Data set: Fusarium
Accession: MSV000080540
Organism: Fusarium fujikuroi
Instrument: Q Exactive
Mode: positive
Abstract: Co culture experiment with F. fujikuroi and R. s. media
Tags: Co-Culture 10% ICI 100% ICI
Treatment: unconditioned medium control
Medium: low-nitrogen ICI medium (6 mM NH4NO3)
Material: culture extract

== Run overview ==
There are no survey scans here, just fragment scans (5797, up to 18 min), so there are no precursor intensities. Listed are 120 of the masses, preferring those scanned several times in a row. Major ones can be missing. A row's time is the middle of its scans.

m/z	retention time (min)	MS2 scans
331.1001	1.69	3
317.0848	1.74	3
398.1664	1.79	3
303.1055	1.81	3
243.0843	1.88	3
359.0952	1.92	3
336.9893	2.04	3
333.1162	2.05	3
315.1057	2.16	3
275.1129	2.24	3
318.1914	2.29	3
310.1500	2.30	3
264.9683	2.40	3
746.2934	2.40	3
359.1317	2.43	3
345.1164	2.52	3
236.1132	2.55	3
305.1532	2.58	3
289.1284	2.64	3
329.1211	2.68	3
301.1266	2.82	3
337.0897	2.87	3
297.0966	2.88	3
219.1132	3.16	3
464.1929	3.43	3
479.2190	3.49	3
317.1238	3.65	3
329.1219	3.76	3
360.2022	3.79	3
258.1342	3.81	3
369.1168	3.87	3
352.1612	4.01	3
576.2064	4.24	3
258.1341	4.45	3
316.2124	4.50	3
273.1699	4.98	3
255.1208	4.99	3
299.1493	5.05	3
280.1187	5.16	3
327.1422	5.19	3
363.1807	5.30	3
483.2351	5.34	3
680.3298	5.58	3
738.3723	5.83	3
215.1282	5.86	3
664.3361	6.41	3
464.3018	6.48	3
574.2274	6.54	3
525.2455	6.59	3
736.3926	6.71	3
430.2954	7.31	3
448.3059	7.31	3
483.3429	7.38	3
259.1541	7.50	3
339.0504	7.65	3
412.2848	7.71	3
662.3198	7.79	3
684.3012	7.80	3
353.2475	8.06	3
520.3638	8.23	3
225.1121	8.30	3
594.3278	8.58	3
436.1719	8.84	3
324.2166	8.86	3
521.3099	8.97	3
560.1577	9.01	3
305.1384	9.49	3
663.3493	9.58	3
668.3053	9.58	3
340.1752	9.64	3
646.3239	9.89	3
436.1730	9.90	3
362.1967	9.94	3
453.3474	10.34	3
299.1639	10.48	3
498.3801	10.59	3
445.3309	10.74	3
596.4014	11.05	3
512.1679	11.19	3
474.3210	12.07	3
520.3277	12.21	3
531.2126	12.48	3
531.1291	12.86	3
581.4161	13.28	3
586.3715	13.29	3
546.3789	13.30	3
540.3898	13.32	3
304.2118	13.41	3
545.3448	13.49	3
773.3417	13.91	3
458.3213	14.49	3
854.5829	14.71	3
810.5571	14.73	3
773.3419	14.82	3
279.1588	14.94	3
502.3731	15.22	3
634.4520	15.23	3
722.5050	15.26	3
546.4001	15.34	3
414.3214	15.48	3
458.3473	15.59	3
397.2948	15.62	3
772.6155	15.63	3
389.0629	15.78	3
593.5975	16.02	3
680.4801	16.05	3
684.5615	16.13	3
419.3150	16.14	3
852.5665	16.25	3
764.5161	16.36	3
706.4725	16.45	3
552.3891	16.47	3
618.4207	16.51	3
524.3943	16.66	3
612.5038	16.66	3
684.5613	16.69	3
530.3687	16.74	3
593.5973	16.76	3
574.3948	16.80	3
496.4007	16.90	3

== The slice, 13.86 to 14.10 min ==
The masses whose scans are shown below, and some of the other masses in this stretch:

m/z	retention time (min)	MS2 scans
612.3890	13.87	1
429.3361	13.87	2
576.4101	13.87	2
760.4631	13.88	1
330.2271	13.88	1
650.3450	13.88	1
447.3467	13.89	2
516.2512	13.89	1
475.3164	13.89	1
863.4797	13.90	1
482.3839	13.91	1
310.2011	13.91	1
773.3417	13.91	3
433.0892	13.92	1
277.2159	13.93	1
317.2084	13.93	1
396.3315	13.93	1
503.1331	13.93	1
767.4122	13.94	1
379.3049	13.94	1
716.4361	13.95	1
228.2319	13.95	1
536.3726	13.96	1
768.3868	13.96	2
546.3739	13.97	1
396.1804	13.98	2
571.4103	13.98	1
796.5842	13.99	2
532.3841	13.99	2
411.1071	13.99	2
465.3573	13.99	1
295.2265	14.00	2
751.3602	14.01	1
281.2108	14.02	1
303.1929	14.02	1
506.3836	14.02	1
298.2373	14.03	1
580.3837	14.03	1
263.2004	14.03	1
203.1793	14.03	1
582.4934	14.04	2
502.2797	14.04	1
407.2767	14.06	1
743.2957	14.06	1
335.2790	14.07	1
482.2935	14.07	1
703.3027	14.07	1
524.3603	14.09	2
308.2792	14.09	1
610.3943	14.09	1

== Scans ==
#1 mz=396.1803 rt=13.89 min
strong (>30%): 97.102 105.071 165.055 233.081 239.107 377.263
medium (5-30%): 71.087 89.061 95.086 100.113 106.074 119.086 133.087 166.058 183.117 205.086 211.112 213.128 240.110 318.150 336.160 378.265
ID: Tentative composition C23H26NO5+. Estimated probability 0.82.
Assigned peaks:
336.160 C21H22NO3+ (loss of C2H4O2)
318.150 C21H20NO2+ (loss of C2H6O3)
239.107 C16H15O2+
233.081 C13H13O4+
213.128 C15H17O+
211.112 C15H15O+
205.086 C12H13O3+
183.117 C14H15+
165.055 C9H9O3+
119.086 C9H11+
105.071 C8H9+
100.113 C6H14N+
97.102 C7H13+
95.086 C7H11+
71.087 C5H11+

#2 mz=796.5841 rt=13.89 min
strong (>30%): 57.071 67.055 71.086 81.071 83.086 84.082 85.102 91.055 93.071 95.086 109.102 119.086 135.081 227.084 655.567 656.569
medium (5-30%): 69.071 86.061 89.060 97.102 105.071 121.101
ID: [M+H]+ of PE 40:4, C45H82NO8P (rule-based lipid annotation).
Assigned peaks:
655.567 C43H75O4+
227.084 C11H16O3P+
135.081 C9H11O+
121.101 C9H13+
119.086 C9H11+
109.102 C8H13+
105.071 C8H9+
97.102 C7H13+
95.086 C7H11+
93.071 C7H9+
91.055 C7H7+
86.061 C4H8NO+
85.102 C6H13+
84.082 C5H10N+
83.086 C6H11+
81.071 C6H9+
71.086 C5H11+
69.071 C5H9+
67.055 C5H7+
57.071 C4H9+

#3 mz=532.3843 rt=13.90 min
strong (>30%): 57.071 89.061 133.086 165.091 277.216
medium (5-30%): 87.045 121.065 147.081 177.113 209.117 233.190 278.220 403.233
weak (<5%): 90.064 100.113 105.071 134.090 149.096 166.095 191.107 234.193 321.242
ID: Likely CC(C)(C)CC(C)(C)c1ccc(OCCOCCOCCOCCOCCOCCOCCO)cc1 (C28H50O8, [M+NH4]+). Estimated probability 0.77. Likely class: Benzene and substituted derivatives.
Assigned peaks:
403.233 C20H35O8+ from *c1ccc(OCCOCCOCCOCCOCCOCCOCCO)cc1
277.216 C18H29O2+ from *CCOCCOc1ccc(C(C)(C)CC(C)(C)C)cc1
233.190 C16H25O+ from *CCOc1ccc(C(C)(C)CC(C)(C)C)cc1
209.117 C12H17O3+
165.091 C10H13O2+
147.081 C10H11O+
121.065 C8H9O+
87.045 C4H7O2+
57.071 C4H9+ from *C(C)(C)C
Possible structures for C28H50O8 [M+NH4]+ (probability):
CC(C)(C)CC(C)(C)c1ccc(OCCOCCOCCOCCOCCOCCOCCO)cc1: 77%
not listed: 23%

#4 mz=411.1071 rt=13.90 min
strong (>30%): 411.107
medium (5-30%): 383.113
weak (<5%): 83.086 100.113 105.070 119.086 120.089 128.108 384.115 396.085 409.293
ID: C22H19O8+; most likely C22H18O8 as [M+H]+. No structure assigned. Another ion of the same compound would help confirm this. Estimated probability 0.74.
Assigned peaks:
411.107 precursor
396.085 C21H16O8+•
383.113 C21H19O7+ (loss of CO)
119.086 C9H11+
105.070 C8H9+
83.086 C6H11+

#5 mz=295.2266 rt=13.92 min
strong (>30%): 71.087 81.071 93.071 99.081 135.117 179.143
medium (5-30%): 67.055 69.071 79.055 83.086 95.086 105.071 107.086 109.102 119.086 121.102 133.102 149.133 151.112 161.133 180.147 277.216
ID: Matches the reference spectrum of FA 18:3;O: C18H30O3, ion [M+H]+. Compound class: fatty acid.
Assigned peaks:
277.216 C18H29O2+ (loss of H2O)
179.143 C12H19O+
161.133 C12H17+
151.112 C10H15O+
149.133 C11H17+
135.117 C10H15+
133.102 C10H13+
121.102 C9H13+
119.086 C9H11+
109.102 C8H13+
107.086 C8H11+
105.071 C8H9+
99.081 C6H11O+
95.086 C7H11+
93.071 C7H9+
83.086 C6H11+
81.071 C6H9+
79.055 C6H7+
71.087 C5H11+
69.071 C5H9+
67.055 C5H7+

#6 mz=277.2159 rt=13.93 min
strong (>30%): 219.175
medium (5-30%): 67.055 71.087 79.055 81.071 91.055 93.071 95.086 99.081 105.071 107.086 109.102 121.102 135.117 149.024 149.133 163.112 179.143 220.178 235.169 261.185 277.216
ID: Elutes with scan 5, and the two masses fit one molecule, C18H30O3, as [M+H]+ there and [M+H-H2O]+ here. The ion is then C18H29O2+.
Assigned peaks:
277.216 precursor
261.185 C17H25O2+ (loss of CH4)
235.169 C15H23O2+ (loss of C3H6)
219.175 C15H23O+ (loss of C3H6O)
179.143 C12H19O+ (loss of C6H10O)
163.112 C11H15O+
149.133 C11H17+
135.117 C10H15+
121.102 C9H13+
109.102 C8H13+
107.086 C8H11+
105.071 C8H9+
99.081 C6H11O+
95.086 C7H11+
93.071 C7H9+
91.055 C7H7+
81.071 C6H9+
79.055 C6H7+
71.087 C5H11+
67.055 C5H7+

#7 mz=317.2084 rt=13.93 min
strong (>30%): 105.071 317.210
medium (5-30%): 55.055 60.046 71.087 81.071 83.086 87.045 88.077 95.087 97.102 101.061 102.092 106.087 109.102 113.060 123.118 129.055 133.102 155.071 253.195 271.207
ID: Tentative composition C18H30NaO3+. Estimated probability 0.58.
Assigned peaks:
317.210 precursor
155.071 C8H11O3+
133.102 C10H13+
129.055 C6H9O3+
123.118 C9H15+
113.060 C6H9O2+
109.102 C8H13+
105.071 C8H9+
101.061 C5H9O2+
97.102 C7H13+
95.087 C7H11+
87.045 C4H7O2+
83.086 C6H11+
81.071 C6H9+
71.087 C5H11+
55.055 C4H7+
Possible structures for C18H30O3 [M+Na]+ (probability):
juvenile hormone I, CCC(=CCCC(C)=CC(=O)OC)CCC1OC1(C)CC: 38%
CC(=O)OC1CC2C(C)(CCC3C(C)(C)CCCC32C)O1: 4%
not listed: 58%

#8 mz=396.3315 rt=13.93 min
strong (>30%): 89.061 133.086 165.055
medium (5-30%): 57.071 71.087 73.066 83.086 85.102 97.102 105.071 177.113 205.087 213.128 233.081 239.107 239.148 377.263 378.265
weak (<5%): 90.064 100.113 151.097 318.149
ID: C20H46NO6+; most likely C20H42O6 as [M+NH4]+. No structure assigned. Estimated probability 0.98. Likely class: Organooxygen compounds.
Assigned peaks:
177.113 C8H17O4+
133.086 C6H13O3+
105.071 C8H9+
97.102 C7H13+
89.061 C4H9O2+
85.102 C6H13+
83.086 C6H11+
73.066 C4H9O+
71.087 C5H11+
57.071 C4H9+
Possible structures for C20H42O6 [M+NH4]+ (probability):
2-[2-[2-[2-(2-decoxyethoxy)ethoxy]ethoxy]ethoxy]ethanol, CCCCCCCCCCOCCOCCOCCOCCOCCO: 28%
CCCCCCC(C)CCOCCOCCOCCOCCOCCO: 4%
CCCCCCCC(C)COCCOCCOCCOCCOCCO: 4%
not listed: 64%

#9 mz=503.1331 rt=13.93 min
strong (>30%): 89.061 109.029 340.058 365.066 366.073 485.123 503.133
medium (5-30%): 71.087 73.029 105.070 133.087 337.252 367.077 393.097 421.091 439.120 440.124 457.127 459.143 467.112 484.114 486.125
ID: Formula candidates: C20H27N2O11S+, score 0.19. Neutral losses: H2O to 485.123, 2 H2O to 467.112, CH2O2 to 457.127, CH2O2 + H2O to 439.120. Low-mass fragments fit 133.087 C6H13O3+, 109.029 C6H5O2+, 105.070 C8H9+, 89.061 C4H9O2+, 73.029 C3H5O2+, 71.087 C5H11+.

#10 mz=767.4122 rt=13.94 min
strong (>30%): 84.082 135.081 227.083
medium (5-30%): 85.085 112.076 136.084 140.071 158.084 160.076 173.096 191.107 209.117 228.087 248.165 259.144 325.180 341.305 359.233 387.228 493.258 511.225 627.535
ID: Tentative composition C43H55N6O7+. Estimated probability 0.72.
Assigned peaks:
511.225 C31H31N2O5+
359.233 C21H31N2O3+
259.144 C15H19N2O2+
248.165 C15H22NO2+
227.083 C13H11N2O2+
209.117 C12H17O3+
191.107 C12H15O2+
173.096 C12H13O+
160.076 C10H10NO+
158.084 C10H10N2+•
140.071 C7H10NO2+
135.081 C9H11O+
112.076 C6H10NO+
84.082 C5H10N+

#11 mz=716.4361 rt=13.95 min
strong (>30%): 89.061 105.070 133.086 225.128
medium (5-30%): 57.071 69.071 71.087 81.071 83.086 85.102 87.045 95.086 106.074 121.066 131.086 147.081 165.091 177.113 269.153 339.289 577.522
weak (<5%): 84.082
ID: Formula candidates: C40H62NO10+, score 0.29. Low-mass fragments fit 131.086 C10H11+, 121.066 C8H9O+, 105.070 C8H9+, 95.086 C7H11+, 89.061 C4H9O2+, 87.045 C4H7O2+, 85.102 C6H13+, 83.086 C6H11+, 81.071 C6H9+, 71.087 C5H11+, 69.071 C5H9+.

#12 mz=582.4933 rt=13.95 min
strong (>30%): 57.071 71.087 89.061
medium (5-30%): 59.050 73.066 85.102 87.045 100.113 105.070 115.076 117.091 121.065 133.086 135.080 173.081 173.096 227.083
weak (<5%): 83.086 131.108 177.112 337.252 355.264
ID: [M+NH4]+ of C31H64O8; a weak lead is CCCCCCCCCCCCCCCCCOCCOCCOCCOCCOCCOCCOCCO or something close to it. Estimated probability 0.51.
Assigned peaks:
173.096 C12H13O+
173.081 C8H13O4+
135.080 C9H11O+
121.065 C8H9O+
117.091 C6H13O2+
115.076 C6H11O2+
105.070 C8H9+
87.045 C4H7O2+
85.102 C6H13+
73.066 C4H9O+
71.087 C5H11+
59.050 C3H7O+
57.071 C4H9+
Possible structures for C31H64O8 [M+NH4]+ (probability):
CCCCCCCCCCCCCCCCCOCCOCCOCCOCCOCCOCCOCCO: 24%
CCCCCCCCCCCCCCCOCC(C)OCC(C)OCCOCCOCCOCCOCCO: 4%
CCCCCCCCCCCCCCOCC(C)OCC(C)OCC(C)OCCOCCOCCOCCO: 4%
not listed: 68%

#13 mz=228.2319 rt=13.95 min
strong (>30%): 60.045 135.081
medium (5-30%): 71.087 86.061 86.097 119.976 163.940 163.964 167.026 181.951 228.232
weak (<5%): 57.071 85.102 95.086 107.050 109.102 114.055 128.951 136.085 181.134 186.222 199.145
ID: C14H30NO+; most likely C14H29NO as [M+H]+. No structure assigned. Estimated probability 0.95.
Assigned peaks:
228.232 precursor
95.086 C7H11+
86.097 C5H12N+
86.061 C4H8NO+
85.102 C6H13+
71.087 C5H11+
60.045 C2H6NO+
57.071 C4H9+

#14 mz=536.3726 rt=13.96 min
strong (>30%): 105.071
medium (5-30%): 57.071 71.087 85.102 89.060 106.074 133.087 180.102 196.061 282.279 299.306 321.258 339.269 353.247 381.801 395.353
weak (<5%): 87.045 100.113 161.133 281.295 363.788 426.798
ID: Formula candidates: C34H50NO4+, score 0.56. Under C34H50NO4+: assigned ions: 353.247 C24H33O2+, 339.269 C24H35O+, 321.258 C24H33+, 282.279 C18H36NO+, 196.061 C9H10NO4+, 180.102 C10H14NO2+, 161.133 C12H17+, 105.071 C8H9+, 87.045 C4H7O2+, 85.102 C6H13+, 71.087 C5H11+, 57.071 C4H9+.

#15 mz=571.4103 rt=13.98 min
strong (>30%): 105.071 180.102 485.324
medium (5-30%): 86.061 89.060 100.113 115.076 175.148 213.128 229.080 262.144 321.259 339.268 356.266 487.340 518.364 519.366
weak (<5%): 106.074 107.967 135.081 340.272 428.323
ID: Low-mass fragments fit 115.076 C6H11O2+, 105.071 C8H9+, 100.113 C6H14N+, 89.060 C4H9O2+, 86.061 C4H8NO+.

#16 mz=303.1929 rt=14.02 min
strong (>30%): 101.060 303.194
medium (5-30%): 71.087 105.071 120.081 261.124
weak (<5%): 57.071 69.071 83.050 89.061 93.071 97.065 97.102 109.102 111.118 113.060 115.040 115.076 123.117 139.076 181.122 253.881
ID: Low-mass fragments fit 123.117 C9H15+, 105.071 C8H9+, 101.060 C5H9O2+, 97.102 C7H13+, 97.065 C6H9O+, 93.071 C7H9+, 71.087 C5H11+.

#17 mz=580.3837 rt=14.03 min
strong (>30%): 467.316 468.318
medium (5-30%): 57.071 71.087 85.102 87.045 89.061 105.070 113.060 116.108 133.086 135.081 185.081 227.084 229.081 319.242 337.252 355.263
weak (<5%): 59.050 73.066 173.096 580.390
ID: Tentative composition C32H54NO8+. A better scan would help confirm this. Estimated probability 0.76.
Assigned peaks:
580.390 precursor
467.316 C30H43O4+
355.263 C24H35O2+
185.081 C9H13O4+
173.096 C12H13O+
135.081 C9H11O+
113.060 C6H9O2+
105.070 C8H9+
87.045 C4H7O2+
85.102 C6H13+
73.066 C4H9O+
71.087 C5H11+
59.050 C3H7O+
57.071 C4H9+

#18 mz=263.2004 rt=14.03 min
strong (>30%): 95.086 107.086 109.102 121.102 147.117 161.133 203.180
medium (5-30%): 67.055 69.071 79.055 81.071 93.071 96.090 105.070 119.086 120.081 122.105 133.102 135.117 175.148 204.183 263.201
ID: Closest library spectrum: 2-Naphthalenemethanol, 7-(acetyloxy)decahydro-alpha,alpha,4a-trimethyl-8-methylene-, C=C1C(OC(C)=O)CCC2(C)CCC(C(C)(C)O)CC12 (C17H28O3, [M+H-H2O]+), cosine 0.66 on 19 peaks; too weak to name it. Formula candidates: C17H27O2+, score 0.86. Under C17H27O2+: peaks explained: 203.180 C15H23+, 175.148 C13H19+, 161.133 C12H17+, 147.117 C11H15+, 135.117 C10H15+, 133.102 C10H13+, 121.102 C9H13+, 119.086 C9H11+, 109.102 C8H13+, 107.086 C8H11+, 105.070 C8H9+, 95.086 C7H11+, 93.071 C7H9+, 81.071 C6H9+, 79.055 C6H7+, 69.071 C5H9+, 67.055 C5H7+. Neutral losses: C2H4O2 to 203.180.

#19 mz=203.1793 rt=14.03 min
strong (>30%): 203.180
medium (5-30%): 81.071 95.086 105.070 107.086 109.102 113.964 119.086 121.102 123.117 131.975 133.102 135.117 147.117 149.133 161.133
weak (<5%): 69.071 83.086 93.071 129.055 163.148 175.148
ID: Composition C15H23+; not identified further. Estimated probability 1.00.
Assigned peaks:
203.180 precursor
175.148 C13H19+ (loss of C2H4)
163.148 C12H19+ (loss of C3H4)
161.133 C12H17+ (loss of C3H6)
149.133 C11H17+ (loss of C4H6)
147.117 C11H15+ (loss of C4H8)
135.117 C10H15+ (loss of C5H8)
133.102 C10H13+ (loss of C5H10)
123.117 C9H15+ (loss of C6H8)
121.102 C9H13+ (loss of C6H10)
119.086 C9H11+ (loss of C6H12)
109.102 C8H13+ (loss of C7H10)
107.086 C8H11+ (loss of C7H12)
105.070 C8H9+ (loss of C7H14)
95.086 C7H11+
93.071 C7H9+
83.086 C6H11+
81.071 C6H9+
69.071 C5H9+

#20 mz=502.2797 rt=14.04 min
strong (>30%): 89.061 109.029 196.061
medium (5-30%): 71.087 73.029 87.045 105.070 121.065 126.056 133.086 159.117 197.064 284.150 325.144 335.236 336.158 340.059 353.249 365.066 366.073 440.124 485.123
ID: Tentative composition C28H40NO7+. The call may need more than this one scan. Estimated probability 0.59.
Assigned peaks:
353.249 C24H33O2+
335.236 C24H31O+
325.144 C20H21O4+
284.150 C14H22NO5+
196.061 C9H10NO4+
159.117 C12H15+
121.065 C8H9O+
109.029 C6H5O2+
105.070 C8H9+
87.045 C4H7O2+
73.029 C3H5O2+
71.087 C5H11+

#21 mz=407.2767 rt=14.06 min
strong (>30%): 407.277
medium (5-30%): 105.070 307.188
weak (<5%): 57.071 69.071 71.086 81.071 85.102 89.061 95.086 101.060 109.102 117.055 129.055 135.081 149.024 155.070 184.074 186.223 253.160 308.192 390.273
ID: Low-mass fragments fit 129.055 C6H9O3+, 117.055 C5H9O3+, 109.102 C8H13+, 105.070 C8H9+, 101.060 C5H9O2+, 95.086 C7H11+, 89.061 C4H9O2+, 85.102 C6H13+, 81.071 C6H9+, 71.086 C5H11+, 69.071 C5H9+, 57.071 C4H9+.

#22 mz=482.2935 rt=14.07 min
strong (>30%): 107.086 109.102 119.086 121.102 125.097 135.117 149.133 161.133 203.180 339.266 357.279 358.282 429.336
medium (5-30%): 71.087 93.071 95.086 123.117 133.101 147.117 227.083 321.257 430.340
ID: Tentative composition C26H44NO5S+. Estimated probability 0.82.
Assigned peaks:
357.279 C24H37O2+
321.257 C24H33+
203.180 C15H23+
161.133 C12H17+
149.133 C11H17+
147.117 C11H15+
135.117 C10H15+
133.101 C10H13+
125.097 C8H13O+
123.117 C9H15+
121.102 C9H13+
119.086 C9H11+
109.102 C8H13+
107.086 C8H11+
95.086 C7H11+
93.071 C7H9+
71.087 C5H11+

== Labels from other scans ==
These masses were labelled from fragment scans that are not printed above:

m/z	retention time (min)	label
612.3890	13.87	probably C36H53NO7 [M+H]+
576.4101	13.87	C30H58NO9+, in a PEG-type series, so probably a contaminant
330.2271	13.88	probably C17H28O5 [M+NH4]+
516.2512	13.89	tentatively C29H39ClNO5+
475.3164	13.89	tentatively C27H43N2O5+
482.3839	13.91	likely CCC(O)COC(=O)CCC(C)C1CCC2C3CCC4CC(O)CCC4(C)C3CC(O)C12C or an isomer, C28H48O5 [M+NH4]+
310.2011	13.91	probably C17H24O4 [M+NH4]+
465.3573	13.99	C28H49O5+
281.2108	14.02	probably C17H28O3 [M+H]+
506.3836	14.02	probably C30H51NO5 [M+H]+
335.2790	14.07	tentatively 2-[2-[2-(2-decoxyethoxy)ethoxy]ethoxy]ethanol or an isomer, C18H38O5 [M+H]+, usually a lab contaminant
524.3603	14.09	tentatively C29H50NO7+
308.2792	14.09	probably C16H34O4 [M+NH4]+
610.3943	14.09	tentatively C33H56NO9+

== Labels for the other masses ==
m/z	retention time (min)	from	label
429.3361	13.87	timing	probably [M+H-2H2O]+ of the molecule that gives 482.3839 (C28H48O5)
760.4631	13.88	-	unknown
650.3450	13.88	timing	probably [M+K]+ of the molecule that gives 612.3890 (C36H53NO7)
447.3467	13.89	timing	probably [M+H-H2O]+ of the molecule that gives 482.3839 (C28H48O5)
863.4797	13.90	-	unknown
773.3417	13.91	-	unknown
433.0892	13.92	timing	probably [M+Na]+ of the molecule that gives 411.1071 (C22H18O8)
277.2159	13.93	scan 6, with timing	probably [M+H-H2O]+ of the molecule that gives 295.2265 (putatively FA 18:3;O)
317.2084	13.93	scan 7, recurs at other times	tentatively C18H30NaO3+ (perhaps background, or a peak's tail)
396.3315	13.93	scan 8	probably C20H42O6 [M+NH4]+
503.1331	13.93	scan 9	unknown
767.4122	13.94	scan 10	tentatively C43H55N6O7+
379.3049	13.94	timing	probably [M+H]+ of the molecule that gives 396.3315 (C20H42O6)
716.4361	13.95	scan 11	unknown
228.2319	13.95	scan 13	probably C14H29NO [M+H]+
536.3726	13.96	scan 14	unknown
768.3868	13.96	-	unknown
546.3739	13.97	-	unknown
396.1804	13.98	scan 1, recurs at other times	tentatively C23H26NO5+ (perhaps background, or a peak's tail)
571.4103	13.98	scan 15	unknown
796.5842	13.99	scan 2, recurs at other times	PE 40:4, C45H82NO8P [M+H]+ (perhaps background, or a peak's tail)
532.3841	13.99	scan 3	likely CC(C)(C)CC(C)(C)c1ccc(OCCOCCOCCOCCOCCOCCOCCO)cc1, C28H50O8 [M+NH4]+, usually a lab contaminant
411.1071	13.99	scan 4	probably C22H18O8 [M+H]+
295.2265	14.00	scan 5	putatively FA 18:3;O, C18H30O3 [M+H]+
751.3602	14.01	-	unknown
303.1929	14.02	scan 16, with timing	probably [M+Na]+ of the molecule that gives 281.2108 (C17H28O3)
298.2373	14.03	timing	probably [M+NH4]+ of the molecule that gives 281.2108 (C17H28O3)
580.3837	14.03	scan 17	tentatively C32H54NO8+
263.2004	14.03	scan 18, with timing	probably [M+H-H2O]+ of the molecule that gives 281.2108 (C17H28O3)
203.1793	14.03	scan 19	C15H23+
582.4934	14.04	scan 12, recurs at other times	tentatively CCCCCCCCCCCCCCCCCOCCOCCOCCOCCOCCOCCOCCO or an isomer, C31H64O8 [M+NH4]+, usually a lab contaminant (perhaps background, or a peak's tail)
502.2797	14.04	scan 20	tentatively C28H40NO7+
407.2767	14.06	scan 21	unknown
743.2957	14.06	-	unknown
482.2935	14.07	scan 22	tentatively C26H44NO5S+
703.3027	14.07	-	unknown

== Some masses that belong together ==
- At 13.87 min, 2 masses probably come from one molecule, C36H53NO7: 612.3890 [M+H]+ and 650.3450 [M+K]+.
- At 13.91 min, 3 masses probably come from one molecule, likely CCC(O)COC(=O)CCC(C)C1CCC2C3CCC4CC(O)CCC4(C)C3CC(O)C12C or an isomer (C28H48O5): 482.3839 [M+NH4]+, 447.3467 [M+H-H2O]+ and 429.3361 [M+H-2H2O]+.
- At 13.93 min, 2 masses probably come from one molecule, C20H42O6: 396.3315 [M+NH4]+ and 379.3049 [M+H]+.
- At 13.99 min, 2 masses probably come from one molecule, C22H18O8: 411.1071 [M+H]+ and 433.0892 [M+Na]+.
- At 14.00 min, 2 masses probably come from one molecule, putatively FA 18:3;O (C18H30O3): 295.2265 [M+H]+ and 277.2159 [M+H-H2O]+.
- At 14.02 min, 4 masses probably come from one molecule, C17H28O3: 281.2108 [M+H]+, 303.1929 [M+Na]+, 298.2373 [M+NH4]+ and 263.2004 [M+H-H2O]+.